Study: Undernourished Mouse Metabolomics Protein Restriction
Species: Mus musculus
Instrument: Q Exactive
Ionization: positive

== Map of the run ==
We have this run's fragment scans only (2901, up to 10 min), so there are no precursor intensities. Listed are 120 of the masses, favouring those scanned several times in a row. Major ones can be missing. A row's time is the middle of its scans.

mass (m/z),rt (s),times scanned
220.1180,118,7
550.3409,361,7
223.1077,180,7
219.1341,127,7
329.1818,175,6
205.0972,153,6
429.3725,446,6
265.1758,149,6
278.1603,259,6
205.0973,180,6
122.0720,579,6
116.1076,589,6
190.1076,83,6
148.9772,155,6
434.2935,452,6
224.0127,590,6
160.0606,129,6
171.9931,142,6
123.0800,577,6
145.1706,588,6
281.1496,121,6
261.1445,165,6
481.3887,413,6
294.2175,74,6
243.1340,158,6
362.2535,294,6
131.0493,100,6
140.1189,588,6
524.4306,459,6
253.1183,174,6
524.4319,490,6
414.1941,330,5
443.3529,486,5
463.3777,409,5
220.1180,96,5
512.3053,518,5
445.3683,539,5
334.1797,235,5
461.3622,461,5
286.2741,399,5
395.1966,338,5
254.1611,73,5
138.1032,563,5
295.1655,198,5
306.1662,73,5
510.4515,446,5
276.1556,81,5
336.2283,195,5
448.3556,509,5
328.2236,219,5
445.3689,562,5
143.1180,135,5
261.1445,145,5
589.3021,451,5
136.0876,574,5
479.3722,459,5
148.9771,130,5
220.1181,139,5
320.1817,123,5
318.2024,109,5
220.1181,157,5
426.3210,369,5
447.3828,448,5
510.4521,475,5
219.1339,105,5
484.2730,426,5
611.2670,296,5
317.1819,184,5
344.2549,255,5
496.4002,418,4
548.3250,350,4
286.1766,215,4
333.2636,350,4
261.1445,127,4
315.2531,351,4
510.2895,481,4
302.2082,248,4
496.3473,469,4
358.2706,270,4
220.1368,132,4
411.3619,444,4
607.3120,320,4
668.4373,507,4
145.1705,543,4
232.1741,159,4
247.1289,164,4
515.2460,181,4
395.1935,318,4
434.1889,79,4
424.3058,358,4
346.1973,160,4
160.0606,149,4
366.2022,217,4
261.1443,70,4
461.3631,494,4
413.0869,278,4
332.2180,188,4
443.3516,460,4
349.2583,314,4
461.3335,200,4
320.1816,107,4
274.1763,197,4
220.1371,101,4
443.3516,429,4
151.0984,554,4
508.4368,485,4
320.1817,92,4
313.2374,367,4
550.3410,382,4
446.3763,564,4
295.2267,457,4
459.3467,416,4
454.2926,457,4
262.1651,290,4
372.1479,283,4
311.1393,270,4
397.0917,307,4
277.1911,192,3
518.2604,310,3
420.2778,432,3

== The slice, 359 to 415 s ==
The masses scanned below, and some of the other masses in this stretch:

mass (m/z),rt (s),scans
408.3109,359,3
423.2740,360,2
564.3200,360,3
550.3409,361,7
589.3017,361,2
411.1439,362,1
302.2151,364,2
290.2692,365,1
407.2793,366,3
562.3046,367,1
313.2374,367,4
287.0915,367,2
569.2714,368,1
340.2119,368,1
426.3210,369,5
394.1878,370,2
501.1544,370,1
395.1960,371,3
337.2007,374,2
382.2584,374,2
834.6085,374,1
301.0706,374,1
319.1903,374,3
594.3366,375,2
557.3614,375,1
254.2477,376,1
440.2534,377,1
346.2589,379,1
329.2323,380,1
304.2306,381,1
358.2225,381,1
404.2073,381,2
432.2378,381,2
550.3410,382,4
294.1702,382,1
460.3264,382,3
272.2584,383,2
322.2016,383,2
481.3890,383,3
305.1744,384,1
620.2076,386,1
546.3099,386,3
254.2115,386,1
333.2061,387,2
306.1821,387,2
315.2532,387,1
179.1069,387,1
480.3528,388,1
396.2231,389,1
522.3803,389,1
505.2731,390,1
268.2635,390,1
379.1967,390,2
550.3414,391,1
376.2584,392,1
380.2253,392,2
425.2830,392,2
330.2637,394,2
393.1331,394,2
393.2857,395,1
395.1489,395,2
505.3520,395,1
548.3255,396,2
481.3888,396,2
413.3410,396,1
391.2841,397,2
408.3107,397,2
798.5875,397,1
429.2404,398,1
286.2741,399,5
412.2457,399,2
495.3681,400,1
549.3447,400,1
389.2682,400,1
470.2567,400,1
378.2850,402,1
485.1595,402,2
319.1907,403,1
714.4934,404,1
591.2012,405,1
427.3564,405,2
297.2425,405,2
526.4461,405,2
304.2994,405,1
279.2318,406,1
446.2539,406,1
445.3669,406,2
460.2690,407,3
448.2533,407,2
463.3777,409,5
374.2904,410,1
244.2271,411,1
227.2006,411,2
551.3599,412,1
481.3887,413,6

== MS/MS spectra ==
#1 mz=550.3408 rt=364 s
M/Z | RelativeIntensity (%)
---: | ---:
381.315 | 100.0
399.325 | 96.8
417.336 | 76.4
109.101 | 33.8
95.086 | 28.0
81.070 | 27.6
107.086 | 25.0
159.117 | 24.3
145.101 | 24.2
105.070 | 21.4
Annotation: Composition C27H52NO8S+; not identified further. Likely class: Steroids and steroid derivatives.
Annotated peaks:
81.070: C6H9+
95.086: C7H11+
105.070: C8H9+
107.086: C8H11+
109.101: C8H13+
145.101: C11H13+
159.117: C12H15+

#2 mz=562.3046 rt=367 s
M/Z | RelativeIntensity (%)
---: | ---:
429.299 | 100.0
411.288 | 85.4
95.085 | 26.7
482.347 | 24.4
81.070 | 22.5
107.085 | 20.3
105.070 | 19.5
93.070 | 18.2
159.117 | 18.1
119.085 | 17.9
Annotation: Ion formula probably C27H48NO9S+.
Annotated peaks:
81.070: C6H9+
93.070: C7H9+
95.085: C7H11+
105.070: C8H9+
107.085: C8H11+
119.085: C9H11+
159.117: C12H15+
482.347: C27H48NO6+ (SO3 lost)

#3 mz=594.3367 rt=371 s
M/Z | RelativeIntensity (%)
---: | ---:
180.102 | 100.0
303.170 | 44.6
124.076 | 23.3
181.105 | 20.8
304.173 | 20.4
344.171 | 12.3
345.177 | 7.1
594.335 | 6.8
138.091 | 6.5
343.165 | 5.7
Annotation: Ion formula probably C33H45N4O6+. The selected precursor is its M+1 isotope peak.

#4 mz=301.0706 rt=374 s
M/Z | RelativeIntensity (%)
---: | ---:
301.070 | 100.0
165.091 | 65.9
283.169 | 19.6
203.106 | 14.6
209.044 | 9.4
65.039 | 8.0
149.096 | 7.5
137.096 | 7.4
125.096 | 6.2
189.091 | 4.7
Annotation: Ion formula probably C16H13O6+.

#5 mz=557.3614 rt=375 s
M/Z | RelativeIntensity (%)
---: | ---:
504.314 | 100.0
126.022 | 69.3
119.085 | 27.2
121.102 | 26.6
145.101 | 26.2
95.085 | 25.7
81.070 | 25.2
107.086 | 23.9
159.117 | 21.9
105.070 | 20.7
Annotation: Likely formula C29H49NO6S ([M+NH4]+, ion C29H53N2O6S+). Likely class: Steroids and steroid derivatives.
Annotated peaks:
81.070: C6H9+
95.085: C7H11+
105.070: C8H9+
107.086: C8H11+
119.085: C9H11+
121.102: C9H13+
126.022: C2H8NO3S+
145.101: C11H13+
159.117: C12H15+
504.314: C29H46NO4S+ (2 H2O + NH3 lost)

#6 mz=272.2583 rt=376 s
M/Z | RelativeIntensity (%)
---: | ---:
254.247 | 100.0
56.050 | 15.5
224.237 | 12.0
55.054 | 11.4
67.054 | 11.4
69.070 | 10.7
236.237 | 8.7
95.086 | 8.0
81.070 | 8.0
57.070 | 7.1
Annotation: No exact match. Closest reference: SPB 17:1;O2 ([M+H]+ 286.2741), shifted by -14.0157 (-CH2). That gives C16H33NO2 ([M+H]+). Reads as one CH2 fewer (demethylated form or lower homolog). The formula is firmer than the structure.
Annotated peaks:
55.054: C4H7+
56.050: C3H6N+
57.070: C4H9+
67.054: C5H7+
69.070: C5H9+
81.070: C6H9+
95.086: C7H11+
224.237: C15H30N+ (CH4O2 lost)
236.237: C16H30N+ (2 H2O lost)
254.247: C16H32NO+ (H2O lost)

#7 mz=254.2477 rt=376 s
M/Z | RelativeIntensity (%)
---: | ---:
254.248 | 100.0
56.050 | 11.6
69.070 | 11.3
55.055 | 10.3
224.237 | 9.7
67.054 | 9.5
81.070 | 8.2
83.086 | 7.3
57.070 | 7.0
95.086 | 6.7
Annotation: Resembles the [M+H-H2O]+ spectrum of SPB 18:1;O2 (m/z 282.2791); the precursor differs by -C2H4. That gives C16H32NO+. The link is tentative.
Annotated peaks:
55.055: C4H7+
56.050: C3H6N+
57.070: C4H9+
67.054: C5H7+
69.070: C5H9+
81.070: C6H9+
83.086: C6H11+
95.086: C7H11+
224.237: C15H30N+ (CH2O lost)
254.248: C16H32NO+ precursor

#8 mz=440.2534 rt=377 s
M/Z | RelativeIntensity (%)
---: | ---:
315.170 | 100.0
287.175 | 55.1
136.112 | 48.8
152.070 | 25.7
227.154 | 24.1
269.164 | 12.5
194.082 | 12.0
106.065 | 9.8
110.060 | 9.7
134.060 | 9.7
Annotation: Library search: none. No formula scored well. Low-mass fragments fit 152.070 C8H10NO2+, 136.112 C9H14N+, 110.060 C6H8NO+, 106.065 C7H8N+.

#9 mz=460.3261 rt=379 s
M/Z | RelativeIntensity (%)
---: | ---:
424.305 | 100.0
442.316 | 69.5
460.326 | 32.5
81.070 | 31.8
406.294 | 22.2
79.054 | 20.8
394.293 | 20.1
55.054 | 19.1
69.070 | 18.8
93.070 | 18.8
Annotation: Composition C24H46NO7+; not identified further.
Annotated peaks:
55.054: C4H7+
69.070: C5H9+
79.054: C6H7+
81.070: C6H9+
93.070: C7H9+
406.294: C24H40NO4+ (3 H2O lost)
424.305: C24H42NO5+ (2 H2O lost)
442.316: C24H44NO6+ (H2O lost)
460.326: C24H46NO7+ precursor

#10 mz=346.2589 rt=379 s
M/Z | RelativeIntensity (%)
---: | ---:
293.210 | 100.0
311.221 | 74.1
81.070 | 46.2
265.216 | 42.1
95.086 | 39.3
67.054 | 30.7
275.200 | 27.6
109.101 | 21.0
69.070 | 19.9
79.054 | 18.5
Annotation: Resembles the [M+NH4]+ spectrum of alprostadil (CCCCCC(O)C=CC1C(O)CC(=O)C1CCCCCCC(=O)O, m/z 372.2744); the precursor differs by -C2H2. Likely C18H32O5, observed as [M+NH4]+. The link is tentative.
Annotated peaks:
67.054: C5H7+
69.070: C5H9+
79.054: C6H7+
81.070: C6H9+
95.086: C7H11+
109.101: C8H13+
265.216: C17H29O2+
275.200: C18H27O2+
293.210: C18H29O3+ (2 H2O + NH3 lost)
311.221: C18H31O4+ (H2O + NH3 lost)

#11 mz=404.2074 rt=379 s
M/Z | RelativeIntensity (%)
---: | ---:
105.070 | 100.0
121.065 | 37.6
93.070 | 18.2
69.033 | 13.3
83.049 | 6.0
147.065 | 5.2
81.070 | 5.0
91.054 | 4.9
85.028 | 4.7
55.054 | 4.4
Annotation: Likely formula C22H26O6 ([M+NH4]+, ion C22H30NO6+).
Annotated peaks:
55.054: C4H7+
69.033: C4H5O+
81.070: C6H9+
83.049: C5H7O+
85.028: C4H5O2+
91.054: C7H7+
93.070: C7H9+
105.070: C8H9+
121.065: C8H9O+
147.065: C6H11O4+
Chance of each structure for C22H26O6 [M+NH4]+:
0.47 Cc1ccc(C2OC3COC(c4ccc(C)cc4)OC3C(C(O)CO)O2)cc1
0.09 Cc1ccc(C2OCC(C(O)C(O)C3COC(c4ccc(C)cc4)O3)O2)cc1
0.04 Cc1ccccc1C1OC2COC(c3ccccc3C)OC2C(C(O)CO)O1
0.03 Cc1ccc(C2OCC(C3OC(c4ccc(C)cc4)OC3C(O)CO)O2)cc1
0.37 none of these

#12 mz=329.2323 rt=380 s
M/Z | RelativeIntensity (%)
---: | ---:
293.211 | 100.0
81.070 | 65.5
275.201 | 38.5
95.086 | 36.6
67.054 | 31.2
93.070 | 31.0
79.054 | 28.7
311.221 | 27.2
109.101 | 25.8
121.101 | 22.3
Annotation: Comes out with scan 10, and together they fit one molecule, C18H32O5, as [M+NH4]+ there and [M+H]+ here. So this ion is probably C18H33O5+.
Annotated peaks:
67.054: C5H7+
79.054: C6H7+
81.070: C6H9+
93.070: C7H9+
95.086: C7H11+
109.101: C8H13+
121.101: C9H13+
275.201: C18H27O2+ (3 H2O lost)
293.211: C18H29O3+ (2 H2O lost)
311.221: C18H31O4+ (H2O lost)

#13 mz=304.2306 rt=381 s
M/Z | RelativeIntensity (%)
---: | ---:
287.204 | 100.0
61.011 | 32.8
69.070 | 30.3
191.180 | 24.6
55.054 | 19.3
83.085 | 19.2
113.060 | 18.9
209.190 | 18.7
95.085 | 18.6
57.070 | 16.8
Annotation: Composition C16H34NO2S+; not identified further.
Annotated peaks:
55.054: C4H7+
57.070: C4H9+
61.011: C2H5S+
69.070: C5H9+
83.085: C6H11+
95.085: C7H11+
113.060: C6H9O2+
191.180: C14H23+
209.190: C14H25O+
287.204: C16H31O2S+ (NH3 lost)

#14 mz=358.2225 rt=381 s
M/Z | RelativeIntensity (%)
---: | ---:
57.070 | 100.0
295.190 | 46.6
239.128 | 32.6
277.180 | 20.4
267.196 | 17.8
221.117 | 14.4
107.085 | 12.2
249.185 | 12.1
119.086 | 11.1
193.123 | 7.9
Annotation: Likely formula C18H28O6 ([M+NH4]+, ion C18H32NO6+).
Annotated peaks:
57.070: C4H9+
107.085: C8H11+
119.086: C9H11+
239.128: C13H19O4+
249.185: C16H25O2+
267.196: C16H27O3+ (C2H5NO3 lost)
277.180: C17H25O3+
295.190: C17H27O4+ (CH5NO2 lost)

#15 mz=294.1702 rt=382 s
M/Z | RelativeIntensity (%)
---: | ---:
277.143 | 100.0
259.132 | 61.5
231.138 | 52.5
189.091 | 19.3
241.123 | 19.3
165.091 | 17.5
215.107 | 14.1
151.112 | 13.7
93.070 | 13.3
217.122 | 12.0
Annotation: Likely formula C16H20O4 ([M+NH4]+, ion C16H24NO4+).
Annotated peaks:
93.070: C7H9+
151.112: C10H15O+
165.091: C10H13O2+
189.091: C12H13O2+
215.107: C14H15O2+
217.122: C14H17O2+ (C2H7NO2 lost)
231.138: C15H19O2+ (CH5NO2 lost)
241.123: C16H17O2+ (2 H2O + NH3 lost)
259.132: C16H19O3+ (H2O + NH3 lost)
277.143: C16H21O4+ (NH3 lost)
Chance of each structure for C16H20O4 [M+NH4]+:
0.24 CC1=C(C)C(=O)C(CCC2(C)CCC(=O)O2)=C(C)C1=O
0.16 CC(=CCC1=C(C)C(=O)C(C)=C(C)C1=O)CCC(=O)O
0.60 none of these

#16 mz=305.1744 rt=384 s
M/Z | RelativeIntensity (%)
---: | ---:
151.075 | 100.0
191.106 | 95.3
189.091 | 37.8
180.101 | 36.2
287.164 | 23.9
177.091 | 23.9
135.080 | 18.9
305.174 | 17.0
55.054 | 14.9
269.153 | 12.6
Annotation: Composition C18H25O4+; not identified further.
Annotated peaks:
55.054: C4H7+
135.080: C9H11O+
151.075: C9H11O2+
177.091: C11H13O2+
189.091: C12H13O2+
191.106: C12H15O2+
269.153: C18H21O2+ (2 H2O lost)
287.164: C18H23O3+ (H2O lost)
305.174: C18H25O4+ precursor

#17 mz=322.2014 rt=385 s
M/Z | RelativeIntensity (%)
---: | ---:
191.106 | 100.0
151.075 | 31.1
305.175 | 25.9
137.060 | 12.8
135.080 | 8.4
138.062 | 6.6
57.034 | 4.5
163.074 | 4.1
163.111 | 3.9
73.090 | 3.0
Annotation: Composition C18H28NO4+; not identified further.
Annotated peaks:
57.034: C3H5O+
135.080: C9H11O+
137.060: C8H9O2+
151.075: C9H11O2+
163.074: C10H11O2+
191.106: C12H15O2+
305.175: C18H25O4+ (NH3 lost)

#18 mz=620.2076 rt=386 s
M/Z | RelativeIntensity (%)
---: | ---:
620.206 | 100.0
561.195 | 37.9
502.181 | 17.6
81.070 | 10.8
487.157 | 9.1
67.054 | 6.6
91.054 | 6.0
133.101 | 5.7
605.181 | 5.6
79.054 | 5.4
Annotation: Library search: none. Tentative formulas, best first: C40H30NO6+ 0.13. Low-mass fragments fit 133.101 C10H13+, 91.054 C7H7+, 81.070 C6H9+, 79.054 C6H7+, 67.054 C5H7+. Possible markers: 91.054 (benzyl or tropylium).

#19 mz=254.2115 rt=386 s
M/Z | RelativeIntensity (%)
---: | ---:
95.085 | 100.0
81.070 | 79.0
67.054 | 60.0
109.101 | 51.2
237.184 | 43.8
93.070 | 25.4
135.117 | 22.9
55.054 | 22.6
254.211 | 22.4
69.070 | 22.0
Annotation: Composition C15H28NO2+; not identified further.
Annotated peaks:
55.054: C4H7+
67.054: C5H7+
69.070: C5H9+
81.070: C6H9+
93.070: C7H9+
95.085: C7H11+
109.101: C8H13+
135.117: C10H15+
237.184: C15H25O2+ (NH3 lost)
254.211: C15H28NO2+ precursor

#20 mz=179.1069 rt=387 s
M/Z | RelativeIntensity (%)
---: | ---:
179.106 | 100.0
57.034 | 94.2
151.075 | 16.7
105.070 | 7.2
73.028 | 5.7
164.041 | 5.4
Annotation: Likely formula C11H14O2 ([M+H]+, ion C11H15O2+).
Annotated peaks:
57.034: C3H5O+
73.028: C3H5O2+
105.070: C8H9+ (C3H6O2 lost)
151.075: C9H11O2+ (C2H4 lost)
179.106: C11H15O2+ precursor
Chance of each structure for C11H14O2 [M+H]+:
0.19 1-(4-ethoxyphenyl)propan-1-one, CCOc1ccc(C(=O)CC)cc1
0.05 5-phenylvaleric acid, O=C(O)CCCCc1ccccc1
0.76 none of these

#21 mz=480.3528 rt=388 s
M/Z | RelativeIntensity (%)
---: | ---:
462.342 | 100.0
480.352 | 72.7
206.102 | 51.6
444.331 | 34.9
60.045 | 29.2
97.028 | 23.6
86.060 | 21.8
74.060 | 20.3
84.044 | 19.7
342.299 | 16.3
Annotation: Composition C24H50NO8+; not identified further.
Annotated peaks:
60.045: C2H6NO+
74.060: C3H8NO+
84.044: C4H6NO+
86.060: C4H8NO+
97.028: C5H5O2+
206.102: C8H16NO5+
342.299: C20H40NO3+
444.331: C24H46NO6+ (2 H2O lost)
462.342: C24H48NO7+ (H2O lost)
480.352: C24H50NO8+ precursor

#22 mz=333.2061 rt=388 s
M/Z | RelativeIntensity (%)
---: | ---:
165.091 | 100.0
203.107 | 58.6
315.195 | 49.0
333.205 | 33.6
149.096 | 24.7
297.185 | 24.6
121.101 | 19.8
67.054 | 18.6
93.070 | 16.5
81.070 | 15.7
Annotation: Composition C20H29O4+; not identified further.
Annotated peaks:
67.054: C5H7+
81.070: C6H9+
93.070: C7H9+
121.101: C9H13+
149.096: C10H13O+
165.091: C10H13O2+
203.107: C13H15O2+
297.185: C20H25O2+ (2 H2O lost)
315.195: C20H27O3+ (H2O lost)
333.205: C20H29O4+ precursor

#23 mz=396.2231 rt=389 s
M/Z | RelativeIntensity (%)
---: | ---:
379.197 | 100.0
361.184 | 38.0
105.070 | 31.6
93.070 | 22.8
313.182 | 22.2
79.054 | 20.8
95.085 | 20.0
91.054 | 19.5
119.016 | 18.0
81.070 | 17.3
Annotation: Best formula C17H30O9 as [M+NH4]+; not identified further.
Annotated peaks:
79.054: C6H7+
81.070: C6H9+
91.054: C7H7+
93.070: C7H9+
95.085: C7H11+
105.070: C8H9+
361.184: C17H29O8+ (H2O + NH3 lost)
379.197: C17H31O9+ (NH3 lost)

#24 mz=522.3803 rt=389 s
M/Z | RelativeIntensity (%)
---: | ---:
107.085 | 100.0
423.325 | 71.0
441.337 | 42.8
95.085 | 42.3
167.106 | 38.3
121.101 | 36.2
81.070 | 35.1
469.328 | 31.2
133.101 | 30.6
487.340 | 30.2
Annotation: Likely formula C30H48O6 ([M+NH4]+, ion C30H52NO6+). Likely class: Prenol lipids.
Annotated peaks:
81.070: C6H9+
95.085: C7H11+
107.085: C8H11+
121.101: C9H13+
133.101: C10H13+
167.106: C10H15O2+
423.325: C29H43O2+
441.337: C29H45O3+
487.340: C30H47O5+ (H2O + NH3 lost)

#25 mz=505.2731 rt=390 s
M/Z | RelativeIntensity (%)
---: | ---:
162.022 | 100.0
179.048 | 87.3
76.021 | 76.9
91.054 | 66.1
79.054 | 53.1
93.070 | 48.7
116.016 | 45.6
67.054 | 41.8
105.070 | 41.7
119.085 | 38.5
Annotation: Ion formula probably C27H41N2O5S+.
Annotated peaks:
67.054: C5H7+
76.021: C2H6NS+
79.054: C6H7+
91.054: C7H7+
93.070: C7H9+
105.070: C8H9+
116.016: C4H6NOS+
119.085: C9H11+
162.022: C5H8NO3S+

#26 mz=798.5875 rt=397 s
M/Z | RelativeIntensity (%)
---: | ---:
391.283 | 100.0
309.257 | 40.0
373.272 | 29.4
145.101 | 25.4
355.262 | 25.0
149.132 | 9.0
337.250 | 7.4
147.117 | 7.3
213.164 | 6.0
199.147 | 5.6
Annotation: Likely 12-Ketolithocholic acid, CC(CCC(=O)O)C1CCC2C3CCC4CC(O)CCC4(C)C3CC(=O)C12C or a close isomer (C24H38O4, [2M+NH4]+). Likely class: Steroids and steroid derivatives. Another ion of the same compound would help confirm this.
Annotated peaks:
145.101: C11H13+
147.117: C11H15+
149.132: C11H17+
199.147: C15H19+
213.164: C16H21+
309.257: C23H33+
355.262: C24H35O2+
373.272: C24H37O3+
391.283: C24H39O4+

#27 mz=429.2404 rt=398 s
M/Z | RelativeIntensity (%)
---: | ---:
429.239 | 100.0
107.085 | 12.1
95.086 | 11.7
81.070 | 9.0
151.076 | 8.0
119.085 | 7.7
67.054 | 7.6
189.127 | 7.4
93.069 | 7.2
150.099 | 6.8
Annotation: Tentatively 12-Ketolithocholic acid, CC(CCC(=O)O)C1CCC2C3CCC4CC(O)CCC4(C)C3CC(=O)C12C (C24H38O4, [M+K]+). Likely class: Steroids and steroid derivatives. Another ion of the same compound would help confirm this.
Annotated peaks:
67.054: C5H7+
81.070: C6H9+
93.069: C7H9+
95.086: C7H11+
107.085: C8H11+
119.085: C9H11+
151.076: C9H11O2+
189.127: C13H17O+
429.239: C24H38KO4+ precursor

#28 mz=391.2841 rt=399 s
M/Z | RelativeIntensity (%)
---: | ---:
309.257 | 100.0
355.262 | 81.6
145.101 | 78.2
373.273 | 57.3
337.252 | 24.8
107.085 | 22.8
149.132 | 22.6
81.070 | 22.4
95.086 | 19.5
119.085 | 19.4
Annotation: Elutes with scan 26, and the two masses fit one molecule, C24H38O4, as [2M+NH4]+ there and [M+H]+ here. Level 2: 12-Ketolithocholic acid | C24H38O4 | [M+H]+ | CC(CCC(=O)O)C1CCC2C3CCC4CC(O)CCC4(C)C3CC(=O)C12C. Compound class: Steroids and steroid derivatives.
Annotated peaks:
81.070: C6H9+
95.086: C7H11+
107.085: C8H11+
119.085: C9H11+
145.101: C11H13+
149.132: C11H17+
309.257: C23H33+
337.252: C24H33O+ (3 H2O lost)
355.262: C24H35O2+ (2 H2O lost)
373.273: C24H37O3+ (H2O lost)

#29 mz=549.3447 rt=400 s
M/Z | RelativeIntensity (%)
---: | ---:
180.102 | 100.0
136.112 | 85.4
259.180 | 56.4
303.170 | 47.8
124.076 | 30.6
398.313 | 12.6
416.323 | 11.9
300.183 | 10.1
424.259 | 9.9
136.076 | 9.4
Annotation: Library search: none. No formula scored well. Low-mass fragments fit 136.112 C9H14N+, 136.076 C8H10NO+, 124.076 C7H10NO+.

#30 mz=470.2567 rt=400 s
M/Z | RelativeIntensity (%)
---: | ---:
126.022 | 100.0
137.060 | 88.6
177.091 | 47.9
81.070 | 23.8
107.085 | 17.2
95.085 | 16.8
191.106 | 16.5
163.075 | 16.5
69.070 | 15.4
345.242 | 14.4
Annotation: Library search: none. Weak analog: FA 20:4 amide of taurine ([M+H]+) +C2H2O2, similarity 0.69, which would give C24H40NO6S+. Tentative formulas, best first: C24H40NO6S+ 0.79. If C24H40NO6S+: assigned ions: 345.242 C22H33O3+, 191.106 C12H15O2+, 177.091 C11H13O2+, 163.075 C10H11O2+, 137.060 C8H9O2+, 126.022 C2H8NO3S+, 107.085 C8H11+, 95.085 C7H11+, 81.070 C6H9+, 69.070 C5H9+.

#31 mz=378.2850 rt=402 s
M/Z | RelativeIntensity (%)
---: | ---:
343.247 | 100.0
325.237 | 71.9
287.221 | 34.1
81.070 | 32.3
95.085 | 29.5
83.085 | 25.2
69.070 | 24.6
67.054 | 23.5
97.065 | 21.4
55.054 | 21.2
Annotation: Tentatively the lipid MG 16:1;O2 (C19H36O6, [M+NH4]+).
Annotated peaks:
55.054: C4H7+
67.054: C5H7+
69.070: C5H9+
81.070: C6H9+
83.085: C6H11+
95.085: C7H11+
97.065: C6H9O+
287.221: C16H31O4+ (C3H9NO2 lost)
325.237: C19H33O4+ (2 H2O + NH3 lost)
343.247: C19H35O5+ (H2O + NH3 lost)

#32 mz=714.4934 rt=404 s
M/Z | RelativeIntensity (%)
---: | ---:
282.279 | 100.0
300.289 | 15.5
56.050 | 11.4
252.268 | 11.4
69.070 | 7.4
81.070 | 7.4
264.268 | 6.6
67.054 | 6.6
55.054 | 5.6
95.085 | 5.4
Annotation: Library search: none. Tentative formulas, best first: C42H68NO8+ 0.66. Top candidate: [M+H]+ of C42H67NO8. If C42H68NO8+: fragment formulas: 300.289 C18H38NO2+, 282.279 C18H36NO+, 264.268 C18H34N+, 252.268 C17H34N+, 95.085 C7H11+, 81.070 C6H9+, 69.070 C5H9+, 67.054 C5H7+, 56.050 C3H6N+, 55.054 C4H7+.

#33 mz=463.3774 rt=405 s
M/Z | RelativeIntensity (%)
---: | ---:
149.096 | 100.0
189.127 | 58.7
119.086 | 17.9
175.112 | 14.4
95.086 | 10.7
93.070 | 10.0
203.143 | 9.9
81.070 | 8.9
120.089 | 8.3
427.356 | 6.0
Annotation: Ion formula probably C29H51O4+. Another ion of the same compound would help confirm this.
Annotated peaks:
81.070: C6H9+
93.070: C7H9+
95.086: C7H11+
119.086: C9H11+
149.096: C10H13O+
175.112: C12H15O+
189.127: C13H17O+
203.143: C14H19O+
427.356: C29H47O2+ (2 H2O lost)

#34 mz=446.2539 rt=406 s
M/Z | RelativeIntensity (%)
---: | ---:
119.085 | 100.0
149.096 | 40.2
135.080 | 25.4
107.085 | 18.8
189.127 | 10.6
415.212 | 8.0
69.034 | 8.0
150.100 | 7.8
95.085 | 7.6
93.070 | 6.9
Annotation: Likely formula C25H32O6 ([M+NH4]+, ion C25H36NO6+). A better scan would help confirm this.
Annotated peaks:
69.034: C4H5O+
93.070: C7H9+
95.085: C7H11+
107.085: C8H11+
119.085: C9H11+
135.080: C9H11O+
149.096: C10H13O+
189.127: C13H17O+
415.212: C24H31O6+ (CH5N lost)
Chance of each structure for C25H32O6 [M+NH4]+:
0.12 Cc1ccc(C2OC(C(O)CO)C3OC(c4ccc(C)c(C)c4)OC(C)C3O2)cc1C
0.08 Cc1ccc(C2OC3COC(c4ccc(C(C)C)cc4)OC3C(C(O)CO)O2)cc1C
0.05 Cc1ccc(C2OCC3OC(c4ccc(C(C)C)cc4)OC(C(O)CO)C3O2)cc1C
0.75 none of these

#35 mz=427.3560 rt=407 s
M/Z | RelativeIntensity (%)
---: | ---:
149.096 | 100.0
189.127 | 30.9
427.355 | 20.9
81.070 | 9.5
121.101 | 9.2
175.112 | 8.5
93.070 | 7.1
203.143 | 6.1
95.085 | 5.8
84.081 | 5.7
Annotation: Composition C29H47O2+; not identified further. Likely class: Prenol lipids.
Annotated peaks:
81.070: C6H9+
93.070: C7H9+
95.085: C7H11+
121.101: C9H13+
149.096: C10H13O+
175.112: C12H15O+
189.127: C13H17O+
203.143: C14H19O+
427.355: C29H47O2+ precursor

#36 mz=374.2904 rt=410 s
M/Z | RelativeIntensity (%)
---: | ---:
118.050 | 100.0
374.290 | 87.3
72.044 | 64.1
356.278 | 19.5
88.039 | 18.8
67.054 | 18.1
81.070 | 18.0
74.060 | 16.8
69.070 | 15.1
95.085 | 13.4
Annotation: Likely formula C20H39NO5 ([M+H]+, ion C20H40NO5+).
Annotated peaks:
67.054: C5H7+
69.070: C5H9+
72.044: C3H6NO+
74.060: C3H8NO+
81.070: C6H9+
88.039: C3H6NO2+
95.085: C7H11+
118.050: C4H8NO3+
356.278: C20H38NO4+ (H2O lost)
374.290: C20H40NO5+ precursor

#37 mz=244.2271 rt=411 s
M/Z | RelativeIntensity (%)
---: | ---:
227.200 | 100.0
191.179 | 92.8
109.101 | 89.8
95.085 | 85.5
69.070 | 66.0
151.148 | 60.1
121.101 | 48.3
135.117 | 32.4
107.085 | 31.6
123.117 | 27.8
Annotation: Composition C14H30NO2+; not identified further.
Annotated peaks:
69.070: C5H9+
95.085: C7H11+
107.085: C8H11+
109.101: C8H13+
121.101: C9H13+
123.117: C9H15+
151.148: C11H19+
191.179: C14H23+ (2 H2O + NH3 lost)
227.200: C14H27O2+ (NH3 lost)

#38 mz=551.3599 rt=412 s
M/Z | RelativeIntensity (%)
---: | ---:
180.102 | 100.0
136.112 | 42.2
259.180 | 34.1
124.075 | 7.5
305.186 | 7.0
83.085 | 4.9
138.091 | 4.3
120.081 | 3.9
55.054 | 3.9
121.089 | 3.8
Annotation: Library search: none. Tentative formulas, best first: C32H47N4O4+ 0.08. Low-mass fragments fit 136.112 C9H14N+, 124.075 C7H10NO+.

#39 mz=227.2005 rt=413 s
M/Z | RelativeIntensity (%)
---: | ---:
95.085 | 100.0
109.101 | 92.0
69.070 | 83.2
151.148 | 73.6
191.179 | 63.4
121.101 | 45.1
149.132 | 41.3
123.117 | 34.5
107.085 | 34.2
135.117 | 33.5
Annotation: Composition C14H27O2+; not identified further.
Annotated peaks:
69.070: C5H9+
95.085: C7H11+
107.085: C8H11+
109.101: C8H13+
121.101: C9H13+
123.117: C9H15+
149.132: C11H17+
151.148: C11H19+ (C3H8O2 lost)
191.179: C14H23+ (2 H2O lost)

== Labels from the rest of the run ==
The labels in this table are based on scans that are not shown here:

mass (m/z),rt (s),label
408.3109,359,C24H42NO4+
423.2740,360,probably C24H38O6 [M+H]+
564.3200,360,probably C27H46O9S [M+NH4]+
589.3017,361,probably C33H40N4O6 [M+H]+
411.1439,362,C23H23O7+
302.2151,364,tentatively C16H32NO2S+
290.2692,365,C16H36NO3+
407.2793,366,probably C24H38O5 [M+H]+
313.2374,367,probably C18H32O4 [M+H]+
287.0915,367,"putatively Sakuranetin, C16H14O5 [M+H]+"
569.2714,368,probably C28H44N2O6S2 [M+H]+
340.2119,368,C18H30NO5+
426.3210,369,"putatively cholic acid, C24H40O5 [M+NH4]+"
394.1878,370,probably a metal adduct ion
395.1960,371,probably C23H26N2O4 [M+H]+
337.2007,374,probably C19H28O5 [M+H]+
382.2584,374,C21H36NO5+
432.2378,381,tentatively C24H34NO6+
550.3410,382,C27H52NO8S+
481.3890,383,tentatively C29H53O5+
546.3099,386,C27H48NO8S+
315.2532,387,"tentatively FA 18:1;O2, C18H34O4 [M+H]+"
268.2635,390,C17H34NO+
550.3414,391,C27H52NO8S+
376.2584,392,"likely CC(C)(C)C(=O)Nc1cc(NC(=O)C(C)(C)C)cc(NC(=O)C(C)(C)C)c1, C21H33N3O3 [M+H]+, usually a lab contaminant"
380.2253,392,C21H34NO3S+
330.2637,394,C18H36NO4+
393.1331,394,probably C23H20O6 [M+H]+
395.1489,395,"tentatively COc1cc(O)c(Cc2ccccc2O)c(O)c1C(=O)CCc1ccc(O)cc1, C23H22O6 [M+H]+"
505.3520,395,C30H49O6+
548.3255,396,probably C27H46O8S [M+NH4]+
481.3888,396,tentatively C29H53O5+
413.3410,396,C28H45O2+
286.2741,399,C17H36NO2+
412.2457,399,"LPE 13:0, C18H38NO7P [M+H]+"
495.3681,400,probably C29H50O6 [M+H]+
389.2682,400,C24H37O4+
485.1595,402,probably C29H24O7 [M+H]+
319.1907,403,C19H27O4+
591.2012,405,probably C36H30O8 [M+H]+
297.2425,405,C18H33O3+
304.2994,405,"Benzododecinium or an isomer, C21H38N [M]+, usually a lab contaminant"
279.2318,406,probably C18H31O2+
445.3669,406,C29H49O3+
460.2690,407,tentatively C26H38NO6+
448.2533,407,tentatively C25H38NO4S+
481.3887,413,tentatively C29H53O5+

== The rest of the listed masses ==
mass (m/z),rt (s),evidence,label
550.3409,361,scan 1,C27H52NO8S+
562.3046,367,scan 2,tentatively C27H48NO9S+
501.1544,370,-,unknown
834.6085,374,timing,probably [2M+NH4]+ of the molecule that gives 426.3210 (putatively cholic acid)
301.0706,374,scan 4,tentatively C16H13O6+
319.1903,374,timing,probably [M+H-H2O]+ of the molecule that gives 337.2007 (C19H28O5)
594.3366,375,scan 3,perhaps an isotope peak of C33H45N4O6+
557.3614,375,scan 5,probably C29H49NO6S [M+NH4]+
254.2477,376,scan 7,C16H32NO+
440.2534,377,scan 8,unknown
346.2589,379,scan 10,probably C18H32O5 [M+NH4]+
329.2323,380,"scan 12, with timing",probably [M+H]+ of the molecule that gives 346.2589 (C18H32O5)
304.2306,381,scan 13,C16H34NO2S+
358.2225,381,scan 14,probably C18H28O6 [M+NH4]+
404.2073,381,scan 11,probably C22H26O6 [M+NH4]+
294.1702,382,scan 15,probably C16H20O4 [M+NH4]+
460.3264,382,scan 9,C24H46NO7+
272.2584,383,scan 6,probably C16H33NO2 [M+H]+
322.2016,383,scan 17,C18H28NO4+
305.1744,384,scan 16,C18H25O4+
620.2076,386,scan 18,unknown
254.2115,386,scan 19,C15H28NO2+
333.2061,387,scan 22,C20H29O4+
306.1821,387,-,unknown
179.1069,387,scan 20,probably C11H14O2 [M+H]+
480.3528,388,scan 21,C24H50NO8+
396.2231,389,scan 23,probably C17H30O9 [M+NH4]+
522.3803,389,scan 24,probably C30H48O6 [M+NH4]+
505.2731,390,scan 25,tentatively C27H41N2O5S+
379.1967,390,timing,probably [M+H]+ of the molecule that gives 396.2231 (C17H30O9)
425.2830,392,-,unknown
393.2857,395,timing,"probably [M+NH4]+ of the molecule that gives 376.2584 (C21H33N3O3), usually a lab contaminant"
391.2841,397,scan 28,"putatively 12-Ketolithocholic acid, C24H38O4 [M+H]+"
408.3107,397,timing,probably [M+NH4]+ of the molecule that gives 391.2841 (putatively 12-Ketolithocholic acid)
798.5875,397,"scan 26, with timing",probably [2M+NH4]+ of the molecule that gives 391.2841 (putatively 12-Ketolithocholic acid)
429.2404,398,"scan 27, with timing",probably [M+K]+ of the molecule that gives 391.2841 (putatively 12-Ketolithocholic acid)
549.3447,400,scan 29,unknown
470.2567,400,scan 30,unknown
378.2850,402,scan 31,"tentatively MG 16:1;O2, C19H36O6 [M+NH4]+"
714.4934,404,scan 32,unknown
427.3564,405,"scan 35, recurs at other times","C29H47O2+ (perhaps background, or a peak's tail)"
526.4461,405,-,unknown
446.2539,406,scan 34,probably C25H32O6 [M+NH4]+
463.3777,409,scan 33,tentatively C29H51O4+
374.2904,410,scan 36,probably C20H39NO5 [M+H]+
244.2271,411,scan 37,C14H30NO2+
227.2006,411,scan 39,C14H27O2+
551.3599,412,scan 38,unknown

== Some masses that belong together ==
- At 369 s, 2 masses probably come from one molecule, putatively cholic acid (C24H40O5): 426.3210 [M+NH4]+ and 834.6085 [2M+NH4]+.
- At 374 s, 2 masses probably come from one molecule, C19H28O5: 337.2007 [M+H]+ and 319.1903 [M+H-H2O]+.
- At 379 s, 2 masses probably come from one molecule, C18H32O5: 346.2589 [M+NH4]+ and 329.2323 [M+H]+.
- At 389 s, 2 masses probably come from one molecule, C17H30O9: 396.2231 [M+NH4]+ and 379.1967 [M+H]+.
- At 392 s, 2 masses probably come from one molecule, likely CC(C)(C)C(=O)Nc1cc(NC(=O)C(C)(C)C)cc(NC(=O)C(C)(C)C)c1 (C21H33N3O3), usually a lab contaminant: 376.2584 [M+H]+ and 393.2857 [M+NH4]+.
- At 397 s, 4 masses probably come from one molecule, putatively 12-Ketolithocholic acid (C24H38O4): 391.2841 [M+H]+, 408.3107 [M+NH4]+, 429.2404 [M+K]+ and 798.5875 [2M+NH4]+.